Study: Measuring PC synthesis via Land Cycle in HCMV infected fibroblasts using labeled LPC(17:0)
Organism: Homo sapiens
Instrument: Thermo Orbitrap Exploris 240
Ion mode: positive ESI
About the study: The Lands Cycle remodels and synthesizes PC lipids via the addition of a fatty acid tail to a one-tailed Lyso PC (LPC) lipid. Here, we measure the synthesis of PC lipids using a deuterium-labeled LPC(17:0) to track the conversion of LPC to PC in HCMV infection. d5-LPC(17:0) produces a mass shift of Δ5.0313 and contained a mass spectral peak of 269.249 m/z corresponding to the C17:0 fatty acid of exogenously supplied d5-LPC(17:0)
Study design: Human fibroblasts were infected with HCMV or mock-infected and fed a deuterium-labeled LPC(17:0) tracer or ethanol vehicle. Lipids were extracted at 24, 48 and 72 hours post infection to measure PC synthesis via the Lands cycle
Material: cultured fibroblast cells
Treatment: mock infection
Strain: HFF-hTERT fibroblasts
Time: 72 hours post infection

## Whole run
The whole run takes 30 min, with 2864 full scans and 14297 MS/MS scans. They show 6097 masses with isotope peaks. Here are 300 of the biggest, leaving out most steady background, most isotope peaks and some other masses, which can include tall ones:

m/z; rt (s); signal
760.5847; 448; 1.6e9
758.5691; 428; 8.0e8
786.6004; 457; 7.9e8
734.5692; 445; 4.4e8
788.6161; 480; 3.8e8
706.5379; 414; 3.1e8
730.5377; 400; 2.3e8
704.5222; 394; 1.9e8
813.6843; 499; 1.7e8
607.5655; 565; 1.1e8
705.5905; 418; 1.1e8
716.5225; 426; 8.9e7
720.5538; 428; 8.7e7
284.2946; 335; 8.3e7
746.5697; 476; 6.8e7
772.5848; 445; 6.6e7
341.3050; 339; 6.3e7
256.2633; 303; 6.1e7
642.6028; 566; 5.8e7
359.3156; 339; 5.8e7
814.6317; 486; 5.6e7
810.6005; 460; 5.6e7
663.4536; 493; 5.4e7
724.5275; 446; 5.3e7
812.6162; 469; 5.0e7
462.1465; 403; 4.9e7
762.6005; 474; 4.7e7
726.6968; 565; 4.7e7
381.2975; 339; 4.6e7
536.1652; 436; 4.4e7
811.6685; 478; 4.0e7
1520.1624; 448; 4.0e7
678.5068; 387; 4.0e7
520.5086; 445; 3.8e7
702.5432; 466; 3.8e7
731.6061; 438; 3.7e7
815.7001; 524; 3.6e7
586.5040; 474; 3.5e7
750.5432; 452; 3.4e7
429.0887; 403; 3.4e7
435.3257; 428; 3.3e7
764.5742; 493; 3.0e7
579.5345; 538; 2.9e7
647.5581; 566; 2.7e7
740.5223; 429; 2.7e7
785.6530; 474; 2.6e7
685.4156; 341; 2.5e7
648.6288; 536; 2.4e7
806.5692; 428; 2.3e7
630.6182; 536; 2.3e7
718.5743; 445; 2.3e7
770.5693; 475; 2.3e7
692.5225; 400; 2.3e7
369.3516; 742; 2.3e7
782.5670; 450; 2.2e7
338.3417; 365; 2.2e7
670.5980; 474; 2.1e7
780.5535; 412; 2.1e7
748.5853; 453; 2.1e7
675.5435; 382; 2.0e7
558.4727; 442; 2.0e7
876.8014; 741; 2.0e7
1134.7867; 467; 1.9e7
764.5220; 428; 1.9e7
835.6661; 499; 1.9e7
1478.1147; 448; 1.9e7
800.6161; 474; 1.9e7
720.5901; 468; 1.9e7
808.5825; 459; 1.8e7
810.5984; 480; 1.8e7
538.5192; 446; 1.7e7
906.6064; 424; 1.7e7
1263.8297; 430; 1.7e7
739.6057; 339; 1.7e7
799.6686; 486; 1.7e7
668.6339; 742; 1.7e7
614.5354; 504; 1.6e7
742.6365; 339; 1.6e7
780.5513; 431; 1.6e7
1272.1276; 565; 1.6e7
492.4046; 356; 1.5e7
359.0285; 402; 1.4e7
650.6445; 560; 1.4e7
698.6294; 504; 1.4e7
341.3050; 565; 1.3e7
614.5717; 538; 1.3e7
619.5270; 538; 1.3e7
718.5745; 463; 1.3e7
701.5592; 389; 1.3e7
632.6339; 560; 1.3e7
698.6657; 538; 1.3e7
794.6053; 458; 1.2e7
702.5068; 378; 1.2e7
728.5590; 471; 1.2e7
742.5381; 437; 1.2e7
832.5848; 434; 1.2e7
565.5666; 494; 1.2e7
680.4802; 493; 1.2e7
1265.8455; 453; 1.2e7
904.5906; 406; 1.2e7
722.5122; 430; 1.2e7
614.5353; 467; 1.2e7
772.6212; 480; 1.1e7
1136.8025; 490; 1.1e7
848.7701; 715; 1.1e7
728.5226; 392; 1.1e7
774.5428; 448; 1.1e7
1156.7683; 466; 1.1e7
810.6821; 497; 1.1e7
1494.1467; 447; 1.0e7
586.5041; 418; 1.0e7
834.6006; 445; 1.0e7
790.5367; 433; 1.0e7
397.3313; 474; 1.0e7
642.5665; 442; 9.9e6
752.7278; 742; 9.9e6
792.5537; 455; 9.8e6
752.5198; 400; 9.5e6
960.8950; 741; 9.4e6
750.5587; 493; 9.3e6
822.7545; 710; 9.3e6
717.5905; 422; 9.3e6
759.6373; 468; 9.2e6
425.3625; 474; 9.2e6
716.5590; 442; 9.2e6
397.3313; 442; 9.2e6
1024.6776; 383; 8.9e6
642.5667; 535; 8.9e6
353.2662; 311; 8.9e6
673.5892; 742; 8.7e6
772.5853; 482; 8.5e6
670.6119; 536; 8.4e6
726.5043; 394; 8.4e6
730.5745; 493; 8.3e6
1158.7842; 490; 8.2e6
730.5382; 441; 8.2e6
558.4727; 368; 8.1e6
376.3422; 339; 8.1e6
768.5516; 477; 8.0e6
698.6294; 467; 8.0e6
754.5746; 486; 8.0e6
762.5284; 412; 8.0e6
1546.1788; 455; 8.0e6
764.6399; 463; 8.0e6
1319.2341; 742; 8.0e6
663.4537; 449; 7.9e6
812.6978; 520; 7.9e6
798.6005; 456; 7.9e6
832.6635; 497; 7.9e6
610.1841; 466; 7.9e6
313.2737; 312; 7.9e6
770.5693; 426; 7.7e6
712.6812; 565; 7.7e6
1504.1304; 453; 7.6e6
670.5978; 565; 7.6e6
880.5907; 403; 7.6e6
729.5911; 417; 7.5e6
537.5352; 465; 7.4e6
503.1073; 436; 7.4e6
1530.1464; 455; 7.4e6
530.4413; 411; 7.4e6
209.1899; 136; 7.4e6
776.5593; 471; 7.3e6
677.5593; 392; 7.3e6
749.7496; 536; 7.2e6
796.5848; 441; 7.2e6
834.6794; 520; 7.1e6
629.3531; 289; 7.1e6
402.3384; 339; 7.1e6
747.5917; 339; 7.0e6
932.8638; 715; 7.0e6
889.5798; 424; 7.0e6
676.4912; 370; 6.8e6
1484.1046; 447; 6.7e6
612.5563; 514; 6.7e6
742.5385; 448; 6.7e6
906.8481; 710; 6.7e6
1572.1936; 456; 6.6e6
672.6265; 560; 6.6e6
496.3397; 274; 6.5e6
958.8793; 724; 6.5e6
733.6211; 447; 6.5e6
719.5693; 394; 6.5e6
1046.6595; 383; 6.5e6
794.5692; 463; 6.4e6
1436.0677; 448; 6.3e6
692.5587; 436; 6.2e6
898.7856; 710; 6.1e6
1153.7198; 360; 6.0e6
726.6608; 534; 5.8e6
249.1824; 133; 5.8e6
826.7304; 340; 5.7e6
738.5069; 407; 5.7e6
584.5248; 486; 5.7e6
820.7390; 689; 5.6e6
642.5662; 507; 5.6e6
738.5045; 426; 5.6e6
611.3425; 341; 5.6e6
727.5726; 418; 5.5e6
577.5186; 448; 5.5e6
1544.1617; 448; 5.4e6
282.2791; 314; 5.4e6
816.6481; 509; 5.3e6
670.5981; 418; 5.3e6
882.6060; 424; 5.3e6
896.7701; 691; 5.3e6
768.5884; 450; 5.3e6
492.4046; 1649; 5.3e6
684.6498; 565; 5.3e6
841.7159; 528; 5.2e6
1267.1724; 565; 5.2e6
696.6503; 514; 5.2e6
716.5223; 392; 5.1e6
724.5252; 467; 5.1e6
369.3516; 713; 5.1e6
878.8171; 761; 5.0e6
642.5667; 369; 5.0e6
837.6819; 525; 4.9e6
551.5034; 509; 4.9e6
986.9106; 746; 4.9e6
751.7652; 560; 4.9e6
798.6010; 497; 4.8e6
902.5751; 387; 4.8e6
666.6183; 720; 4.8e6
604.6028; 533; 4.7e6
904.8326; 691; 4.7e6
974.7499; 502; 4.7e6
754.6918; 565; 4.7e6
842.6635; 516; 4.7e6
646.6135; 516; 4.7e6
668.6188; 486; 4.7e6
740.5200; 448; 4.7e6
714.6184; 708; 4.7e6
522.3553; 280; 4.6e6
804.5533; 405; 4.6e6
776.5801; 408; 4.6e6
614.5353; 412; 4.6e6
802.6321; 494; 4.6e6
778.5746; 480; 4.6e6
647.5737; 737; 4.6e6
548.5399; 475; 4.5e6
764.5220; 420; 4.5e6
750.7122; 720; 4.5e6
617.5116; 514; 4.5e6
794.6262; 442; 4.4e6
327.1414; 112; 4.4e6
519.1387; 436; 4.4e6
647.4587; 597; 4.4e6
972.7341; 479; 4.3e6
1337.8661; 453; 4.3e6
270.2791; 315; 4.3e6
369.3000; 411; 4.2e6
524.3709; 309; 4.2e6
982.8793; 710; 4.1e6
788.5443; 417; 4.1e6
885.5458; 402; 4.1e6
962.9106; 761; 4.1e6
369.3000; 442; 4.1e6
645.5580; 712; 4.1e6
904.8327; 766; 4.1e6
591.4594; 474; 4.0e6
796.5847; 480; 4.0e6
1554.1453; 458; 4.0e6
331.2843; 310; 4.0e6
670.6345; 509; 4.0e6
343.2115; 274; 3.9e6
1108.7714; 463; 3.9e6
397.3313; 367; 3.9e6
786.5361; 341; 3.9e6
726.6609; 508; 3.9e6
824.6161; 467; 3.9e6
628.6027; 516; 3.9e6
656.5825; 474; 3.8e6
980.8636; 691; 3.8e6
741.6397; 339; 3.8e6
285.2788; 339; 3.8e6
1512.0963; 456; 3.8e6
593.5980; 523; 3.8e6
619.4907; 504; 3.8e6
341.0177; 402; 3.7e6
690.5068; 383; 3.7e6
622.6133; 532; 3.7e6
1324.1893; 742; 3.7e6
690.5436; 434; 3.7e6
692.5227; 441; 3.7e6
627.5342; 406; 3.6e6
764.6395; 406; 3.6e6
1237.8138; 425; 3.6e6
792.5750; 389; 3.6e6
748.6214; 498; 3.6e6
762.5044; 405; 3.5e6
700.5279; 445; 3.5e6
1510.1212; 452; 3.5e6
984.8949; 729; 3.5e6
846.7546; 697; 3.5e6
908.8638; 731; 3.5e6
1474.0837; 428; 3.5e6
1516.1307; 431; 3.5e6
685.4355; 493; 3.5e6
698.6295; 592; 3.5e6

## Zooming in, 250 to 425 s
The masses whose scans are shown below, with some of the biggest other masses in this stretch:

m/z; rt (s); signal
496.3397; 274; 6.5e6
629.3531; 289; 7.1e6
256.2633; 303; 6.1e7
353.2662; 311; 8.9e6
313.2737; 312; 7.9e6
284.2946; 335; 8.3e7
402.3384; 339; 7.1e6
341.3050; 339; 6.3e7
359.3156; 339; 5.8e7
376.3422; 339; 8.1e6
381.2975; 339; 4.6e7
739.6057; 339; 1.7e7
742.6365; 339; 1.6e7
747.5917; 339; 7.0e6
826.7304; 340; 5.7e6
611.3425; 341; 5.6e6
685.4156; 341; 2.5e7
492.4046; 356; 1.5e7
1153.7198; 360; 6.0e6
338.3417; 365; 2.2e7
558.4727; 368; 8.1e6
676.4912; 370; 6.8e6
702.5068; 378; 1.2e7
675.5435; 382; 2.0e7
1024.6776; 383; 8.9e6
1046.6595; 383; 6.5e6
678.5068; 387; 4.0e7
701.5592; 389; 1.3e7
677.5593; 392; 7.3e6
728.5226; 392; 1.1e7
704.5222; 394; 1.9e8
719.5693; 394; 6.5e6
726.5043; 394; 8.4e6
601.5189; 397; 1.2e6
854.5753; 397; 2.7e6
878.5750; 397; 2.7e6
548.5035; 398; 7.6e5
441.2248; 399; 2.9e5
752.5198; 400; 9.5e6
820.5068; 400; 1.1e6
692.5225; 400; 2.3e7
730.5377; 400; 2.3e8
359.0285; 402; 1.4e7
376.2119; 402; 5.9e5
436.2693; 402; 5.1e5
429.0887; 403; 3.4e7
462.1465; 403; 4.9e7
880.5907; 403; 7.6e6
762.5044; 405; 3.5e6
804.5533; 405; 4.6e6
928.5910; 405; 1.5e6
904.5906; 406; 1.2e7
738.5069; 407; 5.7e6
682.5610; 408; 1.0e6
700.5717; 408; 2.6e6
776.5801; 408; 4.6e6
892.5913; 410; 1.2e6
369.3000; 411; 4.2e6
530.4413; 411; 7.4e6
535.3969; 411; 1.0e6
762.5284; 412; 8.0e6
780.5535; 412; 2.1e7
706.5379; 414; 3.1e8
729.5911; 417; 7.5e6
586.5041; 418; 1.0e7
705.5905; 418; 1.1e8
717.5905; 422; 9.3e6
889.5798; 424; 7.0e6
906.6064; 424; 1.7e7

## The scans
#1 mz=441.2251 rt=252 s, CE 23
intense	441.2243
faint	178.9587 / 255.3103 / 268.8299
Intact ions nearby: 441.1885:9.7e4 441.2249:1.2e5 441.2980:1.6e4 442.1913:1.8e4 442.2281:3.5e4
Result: Best ion formula, uncertain: C24H34NaO6+. This ion alone may not settle the call.

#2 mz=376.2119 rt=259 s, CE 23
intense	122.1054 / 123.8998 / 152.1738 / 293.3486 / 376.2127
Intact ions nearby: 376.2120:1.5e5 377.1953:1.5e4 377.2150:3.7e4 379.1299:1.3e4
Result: Best ion formula, uncertain: C21H30NO5+. This ion alone may not settle the call. Some main peaks are unassigned, so the spectrum may be mixed.

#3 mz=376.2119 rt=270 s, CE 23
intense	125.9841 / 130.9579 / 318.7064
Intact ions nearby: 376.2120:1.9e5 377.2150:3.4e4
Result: Best ion formula, uncertain: C21H30NO5+. This scan alone may not settle the call.

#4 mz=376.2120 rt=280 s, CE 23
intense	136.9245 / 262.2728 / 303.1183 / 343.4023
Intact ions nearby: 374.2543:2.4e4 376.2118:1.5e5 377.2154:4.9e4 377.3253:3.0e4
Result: Best ion formula, uncertain: C21H30NO5+. This scan alone may not settle the call.

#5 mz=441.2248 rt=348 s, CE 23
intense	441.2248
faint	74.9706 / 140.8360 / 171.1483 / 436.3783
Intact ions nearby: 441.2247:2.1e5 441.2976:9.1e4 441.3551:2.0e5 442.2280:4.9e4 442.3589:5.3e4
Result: Best ion formula, uncertain: C24H34NaO6+. This scan alone may not settle the call. The spectrum may be mixed.

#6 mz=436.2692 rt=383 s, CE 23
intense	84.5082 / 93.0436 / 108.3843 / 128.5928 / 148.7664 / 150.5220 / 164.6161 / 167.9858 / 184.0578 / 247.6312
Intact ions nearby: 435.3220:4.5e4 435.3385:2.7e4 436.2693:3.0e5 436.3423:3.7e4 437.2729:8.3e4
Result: Best ion formula, uncertain: C24H38NO6+. This ion alone may not settle the call. Some main peaks are unassigned, so the spectrum may be mixed.

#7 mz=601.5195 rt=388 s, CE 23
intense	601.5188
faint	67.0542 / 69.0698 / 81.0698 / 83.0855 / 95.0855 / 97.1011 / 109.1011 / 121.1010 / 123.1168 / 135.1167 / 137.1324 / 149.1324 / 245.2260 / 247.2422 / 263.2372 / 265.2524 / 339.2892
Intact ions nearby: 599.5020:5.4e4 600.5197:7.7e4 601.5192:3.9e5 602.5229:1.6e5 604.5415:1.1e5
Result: Ion formula C39H69O4+; adduct and structure open. Likely class: Glycerolipids.
Peaks:
601.5188 = C39H69O4+ precursor
339.2892 = C21H39O3+
265.2524 = C18H33O+
263.2372 = C18H31O+
247.2422 = C18H31+
245.2260 = C18H29+
149.1324 = C11H17+
137.1324 = C10H17+
135.1167 = C10H15+
123.1168 = C9H15+
121.1010 = C9H13+
109.1011 = C8H13+
97.1011 = C7H13+
95.0855 = C7H11+
83.0855 = C6H11+
81.0698 = C6H9+
69.0698 = C5H9+
67.0542 = C5H7+

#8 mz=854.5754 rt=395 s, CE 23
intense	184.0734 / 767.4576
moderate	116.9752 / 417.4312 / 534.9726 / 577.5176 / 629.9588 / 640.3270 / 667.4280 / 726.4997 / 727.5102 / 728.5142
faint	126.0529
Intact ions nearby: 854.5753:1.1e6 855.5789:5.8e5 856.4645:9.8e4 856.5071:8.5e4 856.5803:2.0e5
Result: Best ion formula, uncertain: C43H85NO13P+.

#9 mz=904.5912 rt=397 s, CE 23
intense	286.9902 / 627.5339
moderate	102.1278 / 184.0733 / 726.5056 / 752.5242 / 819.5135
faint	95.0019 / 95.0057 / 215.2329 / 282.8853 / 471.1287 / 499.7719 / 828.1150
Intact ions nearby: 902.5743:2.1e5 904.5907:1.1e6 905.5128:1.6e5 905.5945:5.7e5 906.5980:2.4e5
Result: Ion formula C47H87NO13P+; adduct and structure open. Likely class: Glycerophospholipids.
Peaks:
752.5242 = C42H75NO8P+
726.5056 = C40H73NO8P+
627.5339 = C41H71O4+
286.9902 = C9H5NO10+•
184.0733 = C5H15NO4P+

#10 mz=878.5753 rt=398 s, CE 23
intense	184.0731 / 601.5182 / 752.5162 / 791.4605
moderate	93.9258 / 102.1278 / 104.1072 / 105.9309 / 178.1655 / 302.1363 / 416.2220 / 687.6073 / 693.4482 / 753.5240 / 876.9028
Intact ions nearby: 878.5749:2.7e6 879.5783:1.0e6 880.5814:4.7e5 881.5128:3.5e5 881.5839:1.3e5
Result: Ion formula C45H85NO13P+; adduct and structure open. This ion alone may not settle the call.

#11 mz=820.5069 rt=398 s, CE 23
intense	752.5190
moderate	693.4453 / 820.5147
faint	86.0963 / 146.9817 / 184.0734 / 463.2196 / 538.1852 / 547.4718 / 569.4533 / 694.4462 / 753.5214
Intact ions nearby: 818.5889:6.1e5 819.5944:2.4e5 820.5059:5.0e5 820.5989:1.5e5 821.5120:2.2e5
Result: Best ion formula, uncertain: C43H76NNaO10P+. This ion alone may not settle the call.
Peaks:
820.5147 = C43H76NNaO10P+ precursor
693.4453 = C37H67NaO8P+

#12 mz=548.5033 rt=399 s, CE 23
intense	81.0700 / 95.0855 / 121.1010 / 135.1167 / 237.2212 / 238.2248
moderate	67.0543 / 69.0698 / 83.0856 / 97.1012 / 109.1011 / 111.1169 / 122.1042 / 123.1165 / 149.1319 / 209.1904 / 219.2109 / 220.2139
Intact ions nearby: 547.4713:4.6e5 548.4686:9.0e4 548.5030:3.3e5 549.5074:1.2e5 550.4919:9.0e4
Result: Tentatively Irganox 1076, CCCCCCCCCCCCCCCCCCOC(=O)CCc1cc(C(C)(C)C)c(O)c(C(C)(C)C)c1 or a related isomer (C35H62O3, [M+NH4]+). The call may need more than this one scan.
Peaks:
237.2212 = C16H29O+
219.2109 = C16H27+
209.1904 = C14H25O+
149.1319 = C11H17+
135.1167 = C10H15+
123.1165 = C9H15+
121.1010 = C9H13+
111.1169 = C8H15+
109.1011 = C8H13+
97.1012 = C7H13+
95.0855 = C7H11+
83.0856 = C6H11+
81.0700 = C6H9+
69.0698 = C5H9+
67.0543 = C5H7+

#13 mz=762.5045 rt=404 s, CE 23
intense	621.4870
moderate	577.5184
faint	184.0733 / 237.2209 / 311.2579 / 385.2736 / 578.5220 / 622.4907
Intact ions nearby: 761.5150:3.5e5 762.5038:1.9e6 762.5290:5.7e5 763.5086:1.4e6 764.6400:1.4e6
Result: Best ion formula, uncertain: C43H73NO8P+. Likely class: Glycerophospholipids.
Peaks:
621.4870 = C41H65O4+
577.5184 = C37H69O4+
184.0733 = C5H15NO4P+

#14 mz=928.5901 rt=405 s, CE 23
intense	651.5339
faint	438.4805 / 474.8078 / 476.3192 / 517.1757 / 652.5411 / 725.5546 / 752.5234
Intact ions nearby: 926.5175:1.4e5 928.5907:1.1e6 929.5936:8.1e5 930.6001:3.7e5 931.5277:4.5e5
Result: Fragments are those of a phosphatidylinositol. Mass fits PI 40:6, C49H83O13P, as [M+NH4]+. Sum composition; the individual chains are not resolved.
Peaks:
752.5234 = C42H75NO8P+
725.5546 = C42H77O9+
652.5411 = C39H75NO4P+

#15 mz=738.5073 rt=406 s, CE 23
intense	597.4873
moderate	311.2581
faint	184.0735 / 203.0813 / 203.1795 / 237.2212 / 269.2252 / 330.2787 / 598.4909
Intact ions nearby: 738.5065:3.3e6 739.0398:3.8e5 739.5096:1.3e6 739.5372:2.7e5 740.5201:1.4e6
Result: [M+H]+ of PE 36:5, C41H72NO8P (rule-based lipid annotation).
Peaks:
597.4873 = C39H65O4+
311.2581 = C19H35O3+

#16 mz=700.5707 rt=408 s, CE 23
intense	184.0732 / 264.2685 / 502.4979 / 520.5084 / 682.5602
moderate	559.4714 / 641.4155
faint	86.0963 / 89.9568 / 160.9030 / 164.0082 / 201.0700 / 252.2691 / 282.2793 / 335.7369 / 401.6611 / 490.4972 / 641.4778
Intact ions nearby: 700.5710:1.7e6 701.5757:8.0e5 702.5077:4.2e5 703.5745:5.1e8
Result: [M+H]+ of HexCer 18:1;O2/16:0, C40H77NO8 (rule-based lipid annotation).
Peaks:
682.5602 = C40H76NO7+
520.5084 = C34H66NO2+
502.4979 = C34H64NO+
490.4972 = C33H64NO+
282.2793 = C18H36NO+
264.2685 = C18H34N+
252.2691 = C17H34N+

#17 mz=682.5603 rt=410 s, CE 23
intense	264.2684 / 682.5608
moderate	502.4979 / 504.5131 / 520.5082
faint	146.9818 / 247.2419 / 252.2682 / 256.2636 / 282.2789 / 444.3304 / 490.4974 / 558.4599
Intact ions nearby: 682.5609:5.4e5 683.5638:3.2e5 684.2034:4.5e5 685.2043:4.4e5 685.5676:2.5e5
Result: Appears at about the same time as scan 16, and the two masses fit one molecule, C40H77NO8, as [M+H]+ there and [M+H-H2O]+ here. The ion is then C40H76NO7+.
Peaks:
682.5608 = C40H76NO7+ precursor
520.5082 = C34H66NO2+
504.5131 = C34H66NO+
502.4979 = C34H64NO+
490.4974 = C33H64NO+
282.2789 = C18H36NO+
264.2684 = C18H34N+
252.2682 = C17H34N+

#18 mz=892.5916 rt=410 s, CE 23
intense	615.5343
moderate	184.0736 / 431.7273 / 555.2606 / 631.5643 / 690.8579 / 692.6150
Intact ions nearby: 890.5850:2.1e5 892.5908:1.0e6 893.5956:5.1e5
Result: Best ion formula, uncertain: C46H87NO13P+. This ion alone may not settle the call.
Peaks:
631.5643 = C41H75O4+
615.5343 = C40H71O4+
184.0736 = C5H15NO4P+

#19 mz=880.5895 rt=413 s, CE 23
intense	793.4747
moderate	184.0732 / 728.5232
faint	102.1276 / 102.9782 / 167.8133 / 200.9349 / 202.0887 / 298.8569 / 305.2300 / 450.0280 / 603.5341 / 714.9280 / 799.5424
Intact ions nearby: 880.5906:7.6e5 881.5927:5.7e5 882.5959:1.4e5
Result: Best ion formula, uncertain: C45H87NO13P+. This scan alone may not settle the call.

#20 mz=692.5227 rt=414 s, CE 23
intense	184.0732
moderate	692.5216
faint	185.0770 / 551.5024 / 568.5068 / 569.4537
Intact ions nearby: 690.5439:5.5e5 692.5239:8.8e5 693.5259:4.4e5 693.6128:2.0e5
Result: Level 3: PC 29:0 | C37H74NO8P | [M+H]+.
Peaks:
692.5216 = C37H75NO8P+ precursor
184.0732 = C5H15NO4P+

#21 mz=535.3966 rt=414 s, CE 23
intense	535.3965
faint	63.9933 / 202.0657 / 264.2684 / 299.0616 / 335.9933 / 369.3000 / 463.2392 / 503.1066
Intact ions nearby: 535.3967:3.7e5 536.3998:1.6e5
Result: Best ion formula, uncertain: C30H56NaO6+. This ion alone may not settle the call.

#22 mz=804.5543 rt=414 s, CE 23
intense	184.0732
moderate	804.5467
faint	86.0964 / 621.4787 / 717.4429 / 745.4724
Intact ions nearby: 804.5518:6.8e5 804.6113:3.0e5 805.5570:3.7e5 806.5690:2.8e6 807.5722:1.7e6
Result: Lipid: PC 38:7 (C46H78NO8P, [M+H]+).
Peaks:
804.5467 = C46H79NO8P+ precursor
184.0732 = C5H15NO4P+

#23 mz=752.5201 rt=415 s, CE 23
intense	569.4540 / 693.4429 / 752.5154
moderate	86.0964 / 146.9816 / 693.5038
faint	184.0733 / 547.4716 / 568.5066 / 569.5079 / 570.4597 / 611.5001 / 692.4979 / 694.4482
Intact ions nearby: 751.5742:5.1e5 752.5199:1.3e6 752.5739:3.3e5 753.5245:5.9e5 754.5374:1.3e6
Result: Ion formula C40H76NNaO8P+; adduct and structure open.

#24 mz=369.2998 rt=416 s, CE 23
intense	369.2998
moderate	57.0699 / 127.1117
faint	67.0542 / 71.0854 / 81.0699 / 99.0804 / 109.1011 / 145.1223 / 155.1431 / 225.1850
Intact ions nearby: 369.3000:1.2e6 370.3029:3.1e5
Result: Ion formula C22H41O4+; adduct and structure open. Likely class: Fatty Acyls.
Peaks:
369.2998 = C22H41O4+ precursor
225.1850 = C14H25O2+
155.1431 = C10H19O+
127.1117 = C8H15O+
109.1011 = C8H13+
99.0804 = C6H11O+
81.0699 = C6H9+
71.0854 = C5H11+
57.0699 = C4H9+

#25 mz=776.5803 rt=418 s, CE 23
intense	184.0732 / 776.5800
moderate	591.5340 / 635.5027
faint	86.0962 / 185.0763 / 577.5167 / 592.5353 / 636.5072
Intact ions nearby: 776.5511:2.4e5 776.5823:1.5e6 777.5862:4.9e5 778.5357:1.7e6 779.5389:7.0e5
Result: Likely the lipid PC 34:1;O (C42H82NO9P, [M+H]+).
Peaks:
776.5800 = C42H83NO9P+ precursor
635.5027 = C35H72O7P+
591.5340 = C38H71O4+
184.0732 = C5H15NO4P+

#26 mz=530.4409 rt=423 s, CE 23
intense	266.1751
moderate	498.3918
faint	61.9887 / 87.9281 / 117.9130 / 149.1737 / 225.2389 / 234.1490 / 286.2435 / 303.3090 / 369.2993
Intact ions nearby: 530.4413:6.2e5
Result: Best ion formula, uncertain: C30H60NO6+.
Peaks:
369.2993 = C22H41O4+
266.1751 = C15H24NO3+
234.1490 = C14H20NO2+

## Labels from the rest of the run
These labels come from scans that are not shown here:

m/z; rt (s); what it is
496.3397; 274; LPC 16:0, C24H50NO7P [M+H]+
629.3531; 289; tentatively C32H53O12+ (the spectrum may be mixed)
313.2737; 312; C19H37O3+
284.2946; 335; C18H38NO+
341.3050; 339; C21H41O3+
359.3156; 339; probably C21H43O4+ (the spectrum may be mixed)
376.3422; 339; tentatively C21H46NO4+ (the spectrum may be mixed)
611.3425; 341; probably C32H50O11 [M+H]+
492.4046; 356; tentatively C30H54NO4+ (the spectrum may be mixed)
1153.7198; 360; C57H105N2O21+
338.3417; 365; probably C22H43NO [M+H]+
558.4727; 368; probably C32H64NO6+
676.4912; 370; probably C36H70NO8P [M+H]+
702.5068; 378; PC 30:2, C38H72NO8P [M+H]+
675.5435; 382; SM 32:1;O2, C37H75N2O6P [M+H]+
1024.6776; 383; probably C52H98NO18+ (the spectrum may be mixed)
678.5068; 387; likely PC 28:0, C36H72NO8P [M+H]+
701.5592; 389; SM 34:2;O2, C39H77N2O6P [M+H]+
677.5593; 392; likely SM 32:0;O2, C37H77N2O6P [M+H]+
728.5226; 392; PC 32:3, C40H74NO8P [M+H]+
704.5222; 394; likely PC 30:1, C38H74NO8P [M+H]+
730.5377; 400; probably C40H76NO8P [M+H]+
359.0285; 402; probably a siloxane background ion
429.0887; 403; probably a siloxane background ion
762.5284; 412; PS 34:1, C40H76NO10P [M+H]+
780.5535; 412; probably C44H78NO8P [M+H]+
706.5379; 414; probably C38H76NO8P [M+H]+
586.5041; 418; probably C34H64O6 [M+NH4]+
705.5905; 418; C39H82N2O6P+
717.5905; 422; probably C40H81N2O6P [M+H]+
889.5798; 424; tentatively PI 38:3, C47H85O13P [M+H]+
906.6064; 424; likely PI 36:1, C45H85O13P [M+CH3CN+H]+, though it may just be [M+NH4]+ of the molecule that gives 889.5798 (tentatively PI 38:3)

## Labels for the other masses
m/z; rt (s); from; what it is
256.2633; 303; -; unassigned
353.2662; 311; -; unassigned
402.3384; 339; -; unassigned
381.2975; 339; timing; probably [M+Na]+ of the molecule that gives 359.3156 (C21H42O4)
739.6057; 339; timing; probably [2M+Na]+ of the molecule that gives 359.3156 (C21H42O4)
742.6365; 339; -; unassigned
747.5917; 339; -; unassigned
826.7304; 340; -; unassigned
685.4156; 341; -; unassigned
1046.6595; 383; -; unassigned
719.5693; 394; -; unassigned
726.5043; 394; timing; probably [M+Na]+ of the molecule that gives 704.5222 (likely PC 30:1)
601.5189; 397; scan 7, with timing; C39H69O4+, probably an in-source fragment of the molecule that gives 878.5750 (C45H85NO13P+)
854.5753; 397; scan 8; tentatively C43H85NO13P+
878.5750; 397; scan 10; probably C45H85NO13P+
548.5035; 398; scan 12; tentatively Irganox 1076 or an isomer, C35H62O3 [M+NH4]+, usually a lab contaminant
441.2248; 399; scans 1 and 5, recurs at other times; tentatively C24H34NaO6+ (perhaps background, or a peak's tail)
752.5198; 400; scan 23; probably C40H76NNaO8P+
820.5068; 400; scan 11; tentatively C43H76NNaO10P+
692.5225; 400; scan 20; PC 29:0, C37H74NO8P [M+H]+
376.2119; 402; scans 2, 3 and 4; tentatively C21H30NO5+ (the spectrum may be mixed)
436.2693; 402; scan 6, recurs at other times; tentatively C24H38NO6+ (the spectrum may be mixed) (perhaps background, or a peak's tail)
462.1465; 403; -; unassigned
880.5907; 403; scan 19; tentatively C45H87NO13P+
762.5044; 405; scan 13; tentatively C43H73NO8P+
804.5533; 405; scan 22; PC 38:7, C46H78NO8P [M+H]+
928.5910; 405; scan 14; PI 40:6, C49H83O13P [M+NH4]+
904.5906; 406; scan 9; C47H87NO13P+
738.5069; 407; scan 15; PE 36:5, C41H72NO8P [M+H]+
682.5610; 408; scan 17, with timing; probably [M+H-H2O]+ of the molecule that gives 700.5717 (HexCer 18:1;O2/16:0)
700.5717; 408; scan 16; HexCer 18:1;O2/16:0, C40H77NO8 [M+H]+
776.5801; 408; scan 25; likely PC 34:1;O, C42H82NO9P [M+H]+
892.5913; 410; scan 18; tentatively C46H87NO13P+
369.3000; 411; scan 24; C22H41O4+
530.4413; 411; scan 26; tentatively C30H60NO6+
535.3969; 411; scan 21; tentatively C30H56NaO6+
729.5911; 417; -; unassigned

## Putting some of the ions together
- At 339 s, 3 masses probably come from one molecule, C21H42O4: 359.3156 [M+H]+, 381.2975 [M+Na]+ and 739.6057 [2M+Na]+.
- At 394 s, 2 masses probably come from one molecule, likely PC 30:1 (C38H74NO8P): 704.5222 [M+H]+ and 726.5043 [M+Na]+.
- At 408 s, 2 masses probably come from one molecule, HexCer 18:1;O2/16:0 (C40H77NO8): 700.5717 [M+H]+ and 682.5610 [M+H-H2O]+.